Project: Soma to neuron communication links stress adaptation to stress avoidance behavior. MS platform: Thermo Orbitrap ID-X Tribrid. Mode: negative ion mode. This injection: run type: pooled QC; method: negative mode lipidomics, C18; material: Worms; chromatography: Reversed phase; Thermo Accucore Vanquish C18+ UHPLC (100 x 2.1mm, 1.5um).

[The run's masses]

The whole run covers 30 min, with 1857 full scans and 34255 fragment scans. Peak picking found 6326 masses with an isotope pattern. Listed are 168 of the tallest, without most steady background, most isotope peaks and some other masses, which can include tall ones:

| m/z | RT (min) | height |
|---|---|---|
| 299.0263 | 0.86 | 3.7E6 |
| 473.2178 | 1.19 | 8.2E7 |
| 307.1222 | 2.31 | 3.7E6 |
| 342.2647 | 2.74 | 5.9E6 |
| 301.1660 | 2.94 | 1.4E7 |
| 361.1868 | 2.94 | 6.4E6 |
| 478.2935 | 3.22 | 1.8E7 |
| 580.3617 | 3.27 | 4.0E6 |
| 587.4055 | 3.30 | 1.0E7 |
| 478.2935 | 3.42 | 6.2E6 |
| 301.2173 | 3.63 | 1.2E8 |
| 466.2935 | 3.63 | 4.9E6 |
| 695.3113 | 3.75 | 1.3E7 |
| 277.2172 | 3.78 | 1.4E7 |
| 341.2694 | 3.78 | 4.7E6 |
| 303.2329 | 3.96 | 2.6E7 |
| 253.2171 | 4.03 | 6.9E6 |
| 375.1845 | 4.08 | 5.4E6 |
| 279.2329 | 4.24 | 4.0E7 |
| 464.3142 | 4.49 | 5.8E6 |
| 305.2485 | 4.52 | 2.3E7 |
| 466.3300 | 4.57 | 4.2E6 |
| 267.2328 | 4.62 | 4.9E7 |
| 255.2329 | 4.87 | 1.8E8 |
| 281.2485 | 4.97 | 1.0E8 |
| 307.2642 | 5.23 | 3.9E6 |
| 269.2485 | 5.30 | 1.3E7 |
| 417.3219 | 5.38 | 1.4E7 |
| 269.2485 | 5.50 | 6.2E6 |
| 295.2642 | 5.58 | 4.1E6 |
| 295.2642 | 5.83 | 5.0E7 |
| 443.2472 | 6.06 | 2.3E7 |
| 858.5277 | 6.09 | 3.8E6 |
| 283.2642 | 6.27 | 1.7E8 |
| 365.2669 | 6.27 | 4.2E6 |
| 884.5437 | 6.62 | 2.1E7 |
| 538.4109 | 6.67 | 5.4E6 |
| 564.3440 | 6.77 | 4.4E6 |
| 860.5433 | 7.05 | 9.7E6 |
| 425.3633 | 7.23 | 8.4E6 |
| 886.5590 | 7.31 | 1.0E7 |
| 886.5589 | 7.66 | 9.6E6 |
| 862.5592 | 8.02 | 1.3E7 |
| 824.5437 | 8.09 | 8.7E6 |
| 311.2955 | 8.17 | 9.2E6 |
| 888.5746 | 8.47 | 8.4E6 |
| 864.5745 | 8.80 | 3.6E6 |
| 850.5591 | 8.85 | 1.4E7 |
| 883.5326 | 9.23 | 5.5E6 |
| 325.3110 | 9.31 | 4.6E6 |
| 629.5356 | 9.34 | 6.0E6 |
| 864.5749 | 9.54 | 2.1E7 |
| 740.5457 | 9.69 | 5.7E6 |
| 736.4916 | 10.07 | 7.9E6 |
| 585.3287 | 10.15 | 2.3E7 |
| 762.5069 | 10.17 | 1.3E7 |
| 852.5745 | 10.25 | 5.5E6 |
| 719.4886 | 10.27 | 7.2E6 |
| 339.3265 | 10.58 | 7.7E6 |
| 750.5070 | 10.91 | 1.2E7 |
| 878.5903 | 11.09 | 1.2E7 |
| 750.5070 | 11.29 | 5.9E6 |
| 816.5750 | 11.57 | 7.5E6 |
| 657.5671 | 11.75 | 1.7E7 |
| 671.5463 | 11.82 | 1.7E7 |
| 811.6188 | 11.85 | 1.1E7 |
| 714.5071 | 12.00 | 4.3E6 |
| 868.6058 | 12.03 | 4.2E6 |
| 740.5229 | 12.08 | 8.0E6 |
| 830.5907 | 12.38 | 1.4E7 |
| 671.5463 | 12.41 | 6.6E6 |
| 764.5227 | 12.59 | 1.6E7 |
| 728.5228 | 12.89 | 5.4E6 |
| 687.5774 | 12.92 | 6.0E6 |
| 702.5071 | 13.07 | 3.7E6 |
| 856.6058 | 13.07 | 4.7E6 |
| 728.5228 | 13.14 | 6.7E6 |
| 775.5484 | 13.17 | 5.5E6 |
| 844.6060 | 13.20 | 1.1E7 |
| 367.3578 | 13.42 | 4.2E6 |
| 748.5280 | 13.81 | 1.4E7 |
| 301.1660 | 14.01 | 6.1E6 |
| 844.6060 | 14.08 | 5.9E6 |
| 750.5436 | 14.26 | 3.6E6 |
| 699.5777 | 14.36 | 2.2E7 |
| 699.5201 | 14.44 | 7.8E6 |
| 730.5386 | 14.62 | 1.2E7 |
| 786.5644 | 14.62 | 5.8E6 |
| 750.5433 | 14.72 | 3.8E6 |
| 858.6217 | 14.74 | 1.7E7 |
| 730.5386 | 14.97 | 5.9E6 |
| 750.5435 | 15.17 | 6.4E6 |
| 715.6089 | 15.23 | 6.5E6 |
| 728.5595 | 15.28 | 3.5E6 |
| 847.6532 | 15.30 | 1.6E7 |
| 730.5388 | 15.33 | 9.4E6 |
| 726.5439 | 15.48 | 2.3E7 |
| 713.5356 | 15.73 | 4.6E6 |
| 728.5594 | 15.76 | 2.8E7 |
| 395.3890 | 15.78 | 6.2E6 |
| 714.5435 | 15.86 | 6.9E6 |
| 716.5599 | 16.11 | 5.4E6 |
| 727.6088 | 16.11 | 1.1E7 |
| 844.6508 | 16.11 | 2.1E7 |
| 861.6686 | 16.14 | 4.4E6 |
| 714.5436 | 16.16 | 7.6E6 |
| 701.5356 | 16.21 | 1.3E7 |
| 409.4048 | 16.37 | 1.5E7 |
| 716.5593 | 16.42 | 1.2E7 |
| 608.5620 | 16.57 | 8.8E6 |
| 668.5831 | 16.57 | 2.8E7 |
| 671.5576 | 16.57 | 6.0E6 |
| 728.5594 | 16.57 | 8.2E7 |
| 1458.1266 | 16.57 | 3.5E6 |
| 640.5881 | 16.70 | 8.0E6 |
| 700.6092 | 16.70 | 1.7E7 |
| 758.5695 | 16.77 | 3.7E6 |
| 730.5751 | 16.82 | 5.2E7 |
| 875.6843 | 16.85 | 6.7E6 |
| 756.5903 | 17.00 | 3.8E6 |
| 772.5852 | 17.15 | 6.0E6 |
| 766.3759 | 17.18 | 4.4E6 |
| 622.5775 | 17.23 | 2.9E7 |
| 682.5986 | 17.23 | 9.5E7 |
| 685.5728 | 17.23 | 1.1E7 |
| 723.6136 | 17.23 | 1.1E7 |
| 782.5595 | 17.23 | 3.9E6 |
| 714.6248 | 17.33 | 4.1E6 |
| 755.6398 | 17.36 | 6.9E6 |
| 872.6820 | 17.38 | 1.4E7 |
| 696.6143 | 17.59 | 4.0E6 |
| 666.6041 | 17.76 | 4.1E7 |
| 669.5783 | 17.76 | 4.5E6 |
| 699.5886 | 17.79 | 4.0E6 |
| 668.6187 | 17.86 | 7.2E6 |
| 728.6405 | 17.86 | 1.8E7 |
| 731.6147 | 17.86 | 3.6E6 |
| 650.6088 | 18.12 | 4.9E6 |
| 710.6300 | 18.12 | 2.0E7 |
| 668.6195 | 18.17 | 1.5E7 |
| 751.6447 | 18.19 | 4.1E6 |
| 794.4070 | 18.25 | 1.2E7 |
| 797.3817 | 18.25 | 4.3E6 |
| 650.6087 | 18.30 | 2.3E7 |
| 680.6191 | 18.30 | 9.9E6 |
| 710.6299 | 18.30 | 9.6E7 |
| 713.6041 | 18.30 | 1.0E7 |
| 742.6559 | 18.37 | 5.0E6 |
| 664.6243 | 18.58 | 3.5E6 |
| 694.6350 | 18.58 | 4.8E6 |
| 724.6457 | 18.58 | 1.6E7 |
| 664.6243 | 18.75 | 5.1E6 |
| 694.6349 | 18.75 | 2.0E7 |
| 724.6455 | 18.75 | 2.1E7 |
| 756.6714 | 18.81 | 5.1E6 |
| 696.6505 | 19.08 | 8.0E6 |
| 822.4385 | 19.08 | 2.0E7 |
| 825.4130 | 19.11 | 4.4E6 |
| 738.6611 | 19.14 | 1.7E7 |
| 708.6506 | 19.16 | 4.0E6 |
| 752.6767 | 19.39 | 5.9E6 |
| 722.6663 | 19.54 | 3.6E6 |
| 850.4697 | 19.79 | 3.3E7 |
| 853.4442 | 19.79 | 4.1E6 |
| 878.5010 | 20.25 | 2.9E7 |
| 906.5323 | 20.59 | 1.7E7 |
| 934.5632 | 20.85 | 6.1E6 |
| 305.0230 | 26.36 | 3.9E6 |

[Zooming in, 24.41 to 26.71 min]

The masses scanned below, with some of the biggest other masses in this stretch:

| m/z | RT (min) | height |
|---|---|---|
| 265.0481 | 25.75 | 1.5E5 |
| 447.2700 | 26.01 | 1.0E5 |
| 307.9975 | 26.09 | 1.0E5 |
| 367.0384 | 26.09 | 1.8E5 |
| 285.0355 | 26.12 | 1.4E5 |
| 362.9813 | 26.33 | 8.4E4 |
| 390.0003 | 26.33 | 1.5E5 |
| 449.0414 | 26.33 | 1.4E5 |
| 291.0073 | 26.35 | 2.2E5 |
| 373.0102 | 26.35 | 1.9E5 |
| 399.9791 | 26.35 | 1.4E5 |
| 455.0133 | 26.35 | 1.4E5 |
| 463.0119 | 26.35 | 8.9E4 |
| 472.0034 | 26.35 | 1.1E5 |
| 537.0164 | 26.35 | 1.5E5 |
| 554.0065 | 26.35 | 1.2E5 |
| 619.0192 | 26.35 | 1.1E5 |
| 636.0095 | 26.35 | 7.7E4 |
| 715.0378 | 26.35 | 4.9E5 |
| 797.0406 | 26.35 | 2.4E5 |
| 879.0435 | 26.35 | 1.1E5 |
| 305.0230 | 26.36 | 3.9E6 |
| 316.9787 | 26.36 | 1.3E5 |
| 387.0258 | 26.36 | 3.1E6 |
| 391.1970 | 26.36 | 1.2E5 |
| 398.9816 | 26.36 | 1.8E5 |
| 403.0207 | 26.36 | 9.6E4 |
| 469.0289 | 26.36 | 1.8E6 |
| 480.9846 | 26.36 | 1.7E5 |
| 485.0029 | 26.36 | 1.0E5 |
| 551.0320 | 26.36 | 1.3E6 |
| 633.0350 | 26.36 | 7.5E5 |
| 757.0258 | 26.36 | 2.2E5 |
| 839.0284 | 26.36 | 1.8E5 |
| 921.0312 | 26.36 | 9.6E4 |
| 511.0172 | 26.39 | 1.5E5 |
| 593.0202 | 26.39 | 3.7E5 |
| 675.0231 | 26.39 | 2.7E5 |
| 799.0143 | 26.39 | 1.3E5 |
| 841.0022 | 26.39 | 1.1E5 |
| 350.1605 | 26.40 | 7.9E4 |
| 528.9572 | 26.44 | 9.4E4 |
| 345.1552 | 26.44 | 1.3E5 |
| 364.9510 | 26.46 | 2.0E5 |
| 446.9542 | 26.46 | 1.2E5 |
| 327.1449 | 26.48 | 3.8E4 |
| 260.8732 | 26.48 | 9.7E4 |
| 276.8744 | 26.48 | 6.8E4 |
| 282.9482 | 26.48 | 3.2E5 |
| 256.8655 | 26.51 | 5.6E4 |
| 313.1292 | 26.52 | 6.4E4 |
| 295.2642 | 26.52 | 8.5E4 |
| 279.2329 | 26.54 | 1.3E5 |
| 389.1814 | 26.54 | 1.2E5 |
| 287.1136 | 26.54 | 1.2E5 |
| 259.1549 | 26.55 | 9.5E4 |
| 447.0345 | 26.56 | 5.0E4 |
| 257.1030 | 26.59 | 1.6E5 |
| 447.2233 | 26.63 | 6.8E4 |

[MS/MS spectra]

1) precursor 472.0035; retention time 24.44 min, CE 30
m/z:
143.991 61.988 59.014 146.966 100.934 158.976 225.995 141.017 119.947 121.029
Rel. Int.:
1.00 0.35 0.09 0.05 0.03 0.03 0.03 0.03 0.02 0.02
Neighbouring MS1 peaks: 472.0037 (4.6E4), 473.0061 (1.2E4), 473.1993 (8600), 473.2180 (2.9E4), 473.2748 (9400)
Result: Reads as salt cluster ion (C10H15NO13Na5-).

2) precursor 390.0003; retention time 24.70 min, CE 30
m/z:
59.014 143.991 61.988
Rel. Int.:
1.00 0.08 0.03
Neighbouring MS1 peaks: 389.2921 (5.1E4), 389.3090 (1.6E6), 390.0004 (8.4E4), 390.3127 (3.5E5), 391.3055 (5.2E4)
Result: Reads as salt cluster ion (C8H12NO11Na4-). The spectrum may be mixed.

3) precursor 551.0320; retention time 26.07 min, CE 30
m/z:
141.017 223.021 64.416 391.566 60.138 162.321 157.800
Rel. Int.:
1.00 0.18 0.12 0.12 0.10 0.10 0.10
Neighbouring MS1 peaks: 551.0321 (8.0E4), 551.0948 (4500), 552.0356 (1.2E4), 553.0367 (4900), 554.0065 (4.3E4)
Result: Reads as salt cluster ion (C14H21O14Na6-). This scan alone may not settle the call.

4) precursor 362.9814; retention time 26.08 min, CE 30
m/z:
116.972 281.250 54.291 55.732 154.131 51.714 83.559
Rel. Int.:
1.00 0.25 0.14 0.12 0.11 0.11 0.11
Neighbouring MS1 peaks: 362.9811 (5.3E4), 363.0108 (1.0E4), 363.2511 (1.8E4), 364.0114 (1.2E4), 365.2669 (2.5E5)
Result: Reads as salt cluster ion (C8H12O8ClNa4-). This scan alone may not settle the call.

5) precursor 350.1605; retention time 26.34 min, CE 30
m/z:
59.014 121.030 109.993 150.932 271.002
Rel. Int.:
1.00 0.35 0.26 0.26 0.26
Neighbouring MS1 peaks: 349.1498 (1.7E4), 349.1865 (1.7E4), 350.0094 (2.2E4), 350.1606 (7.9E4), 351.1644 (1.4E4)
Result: Ion formula C18H24NO6-; adduct and structure open.
Fragment ions:
- 59.014: C2H3O2-
- 121.030: C7H5O2-

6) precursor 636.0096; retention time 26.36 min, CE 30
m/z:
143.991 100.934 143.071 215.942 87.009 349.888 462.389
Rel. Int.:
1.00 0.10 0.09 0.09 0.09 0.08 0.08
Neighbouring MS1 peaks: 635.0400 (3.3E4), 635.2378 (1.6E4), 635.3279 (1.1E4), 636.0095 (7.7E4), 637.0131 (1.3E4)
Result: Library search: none. No confident formula.

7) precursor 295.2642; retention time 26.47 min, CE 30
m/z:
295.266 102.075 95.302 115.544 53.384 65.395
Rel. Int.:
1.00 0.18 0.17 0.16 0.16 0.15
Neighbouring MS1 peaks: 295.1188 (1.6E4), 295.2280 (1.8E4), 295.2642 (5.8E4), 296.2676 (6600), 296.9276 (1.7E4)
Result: Ion formula probably C19H35O2-. This scan alone may not settle the call. The spectrum may be mixed.

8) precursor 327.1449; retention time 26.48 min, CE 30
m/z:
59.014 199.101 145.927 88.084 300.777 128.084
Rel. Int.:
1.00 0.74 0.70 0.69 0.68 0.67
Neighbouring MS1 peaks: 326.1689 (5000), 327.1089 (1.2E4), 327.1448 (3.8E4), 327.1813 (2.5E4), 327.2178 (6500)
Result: Ion formula probably C16H23O7-. This scan alone may not settle the call. Much of the strong signal is not assigned to this ion. The spectrum may be mixed.

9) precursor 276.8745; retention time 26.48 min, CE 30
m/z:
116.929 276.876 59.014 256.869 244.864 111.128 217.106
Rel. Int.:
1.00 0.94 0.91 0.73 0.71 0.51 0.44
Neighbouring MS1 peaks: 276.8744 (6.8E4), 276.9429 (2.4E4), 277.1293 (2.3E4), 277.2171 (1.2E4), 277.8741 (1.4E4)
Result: Likely inorganic or metal-containing ion. This scan alone may not settle the call. The spectrum may be mixed.

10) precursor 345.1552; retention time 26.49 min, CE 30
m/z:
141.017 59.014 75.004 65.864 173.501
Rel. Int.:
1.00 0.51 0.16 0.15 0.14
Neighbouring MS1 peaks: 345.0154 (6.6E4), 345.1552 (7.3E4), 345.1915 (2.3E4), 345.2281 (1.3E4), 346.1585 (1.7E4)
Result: Ion formula C16H25O8-; adduct and structure open. This scan alone may not settle the call. Much of the strong signal is not assigned to this ion. The spectrum may be mixed.

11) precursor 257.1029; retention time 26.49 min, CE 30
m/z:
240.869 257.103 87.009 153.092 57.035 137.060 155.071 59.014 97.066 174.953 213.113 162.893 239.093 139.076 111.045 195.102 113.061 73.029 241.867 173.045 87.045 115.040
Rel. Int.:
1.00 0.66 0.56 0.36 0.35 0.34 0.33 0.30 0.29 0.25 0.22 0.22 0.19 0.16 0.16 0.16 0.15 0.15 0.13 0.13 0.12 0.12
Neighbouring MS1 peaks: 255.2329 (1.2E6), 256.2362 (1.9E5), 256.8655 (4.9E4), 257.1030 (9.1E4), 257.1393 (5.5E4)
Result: C12H17O6-; most likely C12H18O6 as [M-H]-. No structure assigned. The spectrum may be mixed.
Fragment ions:
- 57.035: C3H5O-
- 59.014: C2H3O2-
- 73.029: C3H5O2-
- 87.009: C3H3O3-
- 87.045: C4H7O2-
- 97.066: C6H9O-
- 111.045: C6H7O2-
- 113.061: C6H9O2-
- 115.040: C5H7O3-
- 137.060: C8H9O2-
- 139.076: C8H11O2-
- 153.092: C9H13O2-
- 155.071: C8H11O3-
- 173.045: C7H9O5-
- 195.102: C11H15O3-
- 213.113: C11H17O4-
- 239.093: C12H15O5-
- 257.103: C12H17O6- (precursor)

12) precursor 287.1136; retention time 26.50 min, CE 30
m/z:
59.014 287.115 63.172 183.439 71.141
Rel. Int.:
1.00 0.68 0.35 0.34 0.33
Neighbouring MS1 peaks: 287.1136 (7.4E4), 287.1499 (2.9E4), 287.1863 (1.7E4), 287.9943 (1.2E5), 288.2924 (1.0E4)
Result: Ion formula C13H19O7-; adduct and structure open. This scan alone may not settle the call.

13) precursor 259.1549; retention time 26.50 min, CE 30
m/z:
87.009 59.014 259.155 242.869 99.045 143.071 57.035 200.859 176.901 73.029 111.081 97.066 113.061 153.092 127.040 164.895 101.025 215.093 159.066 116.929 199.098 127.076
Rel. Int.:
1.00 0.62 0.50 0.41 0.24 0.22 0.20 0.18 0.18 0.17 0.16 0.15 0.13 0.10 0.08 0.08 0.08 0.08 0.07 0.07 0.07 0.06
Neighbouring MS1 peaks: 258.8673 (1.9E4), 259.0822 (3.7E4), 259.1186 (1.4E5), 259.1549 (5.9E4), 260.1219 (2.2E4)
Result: Ion formula probably C13H23O5-. The spectrum may be mixed.
Fragment ions:
- 57.035: C3H5O-
- 59.014: C2H3O2-
- 73.029: C3H5O2-
- 87.009: C3H3O3-
- 97.066: C6H9O-
- 99.045: C5H7O2-
- 101.025: C4H5O3-
- 111.081: C7H11O-
- 113.061: C6H9O2-
- 127.040: C6H7O3-
- 127.076: C7H11O2-
- 143.071: C7H11O3-
- 153.092: C9H13O2-
- 159.066: C7H11O4-
- 199.098: C10H15O4-
- 215.093: C10H15O5-
- 259.155: C13H23O5- (precursor)

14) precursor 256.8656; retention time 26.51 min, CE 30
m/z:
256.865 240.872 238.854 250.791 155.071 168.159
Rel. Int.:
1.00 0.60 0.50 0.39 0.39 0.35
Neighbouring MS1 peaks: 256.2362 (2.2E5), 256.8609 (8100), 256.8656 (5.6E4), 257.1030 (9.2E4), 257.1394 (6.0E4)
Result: Likely inorganic or metal-containing ion. The spectrum may be mixed.

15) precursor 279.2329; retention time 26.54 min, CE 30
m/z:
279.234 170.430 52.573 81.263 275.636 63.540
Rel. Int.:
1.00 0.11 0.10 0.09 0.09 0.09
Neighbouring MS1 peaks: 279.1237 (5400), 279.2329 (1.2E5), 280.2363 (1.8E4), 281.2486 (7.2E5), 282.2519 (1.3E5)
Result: Ion formula C18H31O2-; adduct and structure open. This scan alone may not settle the call.

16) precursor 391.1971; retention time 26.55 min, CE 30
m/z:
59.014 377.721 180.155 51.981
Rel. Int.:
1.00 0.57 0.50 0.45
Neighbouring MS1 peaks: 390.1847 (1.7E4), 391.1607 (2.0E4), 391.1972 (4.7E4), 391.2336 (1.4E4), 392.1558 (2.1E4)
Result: Ion formula C18H31O9-; adduct and structure open. This scan alone may not settle the call. Much of the strong signal is not assigned to this ion.

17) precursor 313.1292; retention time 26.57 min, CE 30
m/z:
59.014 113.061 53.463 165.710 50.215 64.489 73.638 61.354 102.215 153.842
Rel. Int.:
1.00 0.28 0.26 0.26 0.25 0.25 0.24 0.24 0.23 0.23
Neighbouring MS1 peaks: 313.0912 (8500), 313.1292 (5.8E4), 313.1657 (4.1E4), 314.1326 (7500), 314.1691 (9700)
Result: Ion formula probably C15H21O7-. This scan alone may not settle the call. Much of the strong signal is not assigned to this ion. The spectrum may be mixed.

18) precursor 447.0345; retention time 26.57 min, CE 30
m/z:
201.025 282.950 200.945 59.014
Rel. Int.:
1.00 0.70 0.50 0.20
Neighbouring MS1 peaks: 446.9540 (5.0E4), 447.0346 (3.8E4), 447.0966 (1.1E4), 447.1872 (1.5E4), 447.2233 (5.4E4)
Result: Likely inorganic or metal-containing ion. This scan alone may not settle the call. The spectrum may be mixed.

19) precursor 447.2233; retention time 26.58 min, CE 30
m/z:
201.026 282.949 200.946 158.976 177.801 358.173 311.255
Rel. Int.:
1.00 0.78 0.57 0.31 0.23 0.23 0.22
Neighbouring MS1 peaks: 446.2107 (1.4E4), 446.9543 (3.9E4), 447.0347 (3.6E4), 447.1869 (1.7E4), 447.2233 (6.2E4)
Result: Ion formula probably C21H35O10-. This scan alone may not settle the call. Much of the strong signal is not assigned to this ion. The spectrum may be mixed.

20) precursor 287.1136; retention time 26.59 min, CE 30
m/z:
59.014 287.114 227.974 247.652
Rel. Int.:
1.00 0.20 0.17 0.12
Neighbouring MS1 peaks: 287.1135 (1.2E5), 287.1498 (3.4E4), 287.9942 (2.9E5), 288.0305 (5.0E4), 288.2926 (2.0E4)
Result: Ion formula probably C13H19O7-.
Fragment ions:
- 59.014: C2H3O2-
- 287.114: C13H19O7- (precursor)

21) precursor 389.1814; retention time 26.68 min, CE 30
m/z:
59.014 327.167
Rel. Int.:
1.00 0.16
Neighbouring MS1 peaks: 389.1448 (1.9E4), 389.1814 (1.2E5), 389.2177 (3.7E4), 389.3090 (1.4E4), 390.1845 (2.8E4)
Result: Ion formula C18H29O9-; adduct and structure open. This scan alone may not settle the call.
Fragment ions:
- 59.014: C2H3O2-

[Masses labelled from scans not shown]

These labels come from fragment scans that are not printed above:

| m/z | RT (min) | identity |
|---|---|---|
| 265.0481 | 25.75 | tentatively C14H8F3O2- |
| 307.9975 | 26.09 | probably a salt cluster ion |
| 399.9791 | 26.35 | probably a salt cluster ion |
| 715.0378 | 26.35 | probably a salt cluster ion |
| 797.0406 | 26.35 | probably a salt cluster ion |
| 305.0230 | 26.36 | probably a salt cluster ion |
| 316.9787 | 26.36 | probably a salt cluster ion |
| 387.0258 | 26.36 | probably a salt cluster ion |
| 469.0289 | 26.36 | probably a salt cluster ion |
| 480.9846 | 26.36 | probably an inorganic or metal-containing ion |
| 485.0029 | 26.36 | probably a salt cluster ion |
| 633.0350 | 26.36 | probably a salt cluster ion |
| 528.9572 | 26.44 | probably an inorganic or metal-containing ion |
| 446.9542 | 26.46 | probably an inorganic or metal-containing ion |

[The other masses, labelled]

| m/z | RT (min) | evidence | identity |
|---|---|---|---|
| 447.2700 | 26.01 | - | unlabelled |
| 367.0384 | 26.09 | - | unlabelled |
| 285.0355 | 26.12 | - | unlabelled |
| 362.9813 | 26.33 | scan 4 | probably a salt cluster ion |
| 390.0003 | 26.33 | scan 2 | probably a salt cluster ion |
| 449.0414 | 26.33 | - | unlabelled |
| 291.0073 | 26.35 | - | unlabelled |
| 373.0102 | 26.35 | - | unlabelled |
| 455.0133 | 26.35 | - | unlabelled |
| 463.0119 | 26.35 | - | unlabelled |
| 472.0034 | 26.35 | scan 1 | probably a salt cluster ion |
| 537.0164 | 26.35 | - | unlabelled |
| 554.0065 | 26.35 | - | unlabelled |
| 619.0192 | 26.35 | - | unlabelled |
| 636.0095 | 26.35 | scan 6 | unlabelled |
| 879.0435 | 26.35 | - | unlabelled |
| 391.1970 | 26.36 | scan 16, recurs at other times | probably C18H31O9- (the spectrum may be mixed) (perhaps background, or a peak's tail) |
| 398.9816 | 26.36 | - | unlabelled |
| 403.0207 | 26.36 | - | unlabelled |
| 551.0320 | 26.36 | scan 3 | probably a salt cluster ion |
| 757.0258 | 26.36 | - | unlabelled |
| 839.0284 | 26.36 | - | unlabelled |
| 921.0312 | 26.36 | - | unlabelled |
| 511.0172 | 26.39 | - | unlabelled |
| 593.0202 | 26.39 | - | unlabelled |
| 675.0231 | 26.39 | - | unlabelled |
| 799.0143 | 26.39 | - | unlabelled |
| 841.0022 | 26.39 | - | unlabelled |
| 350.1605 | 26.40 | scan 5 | C18H24NO6- |
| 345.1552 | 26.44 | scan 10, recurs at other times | probably C16H25O8- (the spectrum may be mixed) (perhaps background, or a peak's tail) |
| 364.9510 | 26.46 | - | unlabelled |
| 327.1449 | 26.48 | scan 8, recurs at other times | tentatively C16H23O7- (the spectrum may be mixed) (perhaps background, or a peak's tail) |
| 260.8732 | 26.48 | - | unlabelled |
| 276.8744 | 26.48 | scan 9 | probably an inorganic or metal-containing ion |
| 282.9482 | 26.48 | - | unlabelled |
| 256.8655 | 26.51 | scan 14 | probably an inorganic or metal-containing ion |
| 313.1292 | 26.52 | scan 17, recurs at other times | tentatively C15H21O7- (the spectrum may be mixed) (perhaps background, or a peak's tail) |
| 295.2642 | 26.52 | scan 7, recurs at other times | tentatively C19H35O2- (the spectrum may be mixed) (perhaps background, or a peak's tail) |
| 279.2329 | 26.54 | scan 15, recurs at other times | probably C18H31O2- (perhaps background, or a peak's tail) |
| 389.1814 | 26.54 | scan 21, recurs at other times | probably C18H29O9- (perhaps background, or a peak's tail) |
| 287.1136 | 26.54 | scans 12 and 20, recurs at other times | probably C13H19O7- (perhaps background, or a peak's tail) |
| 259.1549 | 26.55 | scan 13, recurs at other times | tentatively C13H23O5- (the spectrum may be mixed) (perhaps background, or a peak's tail) |
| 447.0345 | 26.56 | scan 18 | probably an inorganic or metal-containing ion |
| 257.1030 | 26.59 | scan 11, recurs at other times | probably C12H18O6 [M-H]- (the spectrum may be mixed) (perhaps background, or a peak's tail) |
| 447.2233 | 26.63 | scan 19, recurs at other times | tentatively C21H35O10- (the spectrum may be mixed) (perhaps background, or a peak's tail) |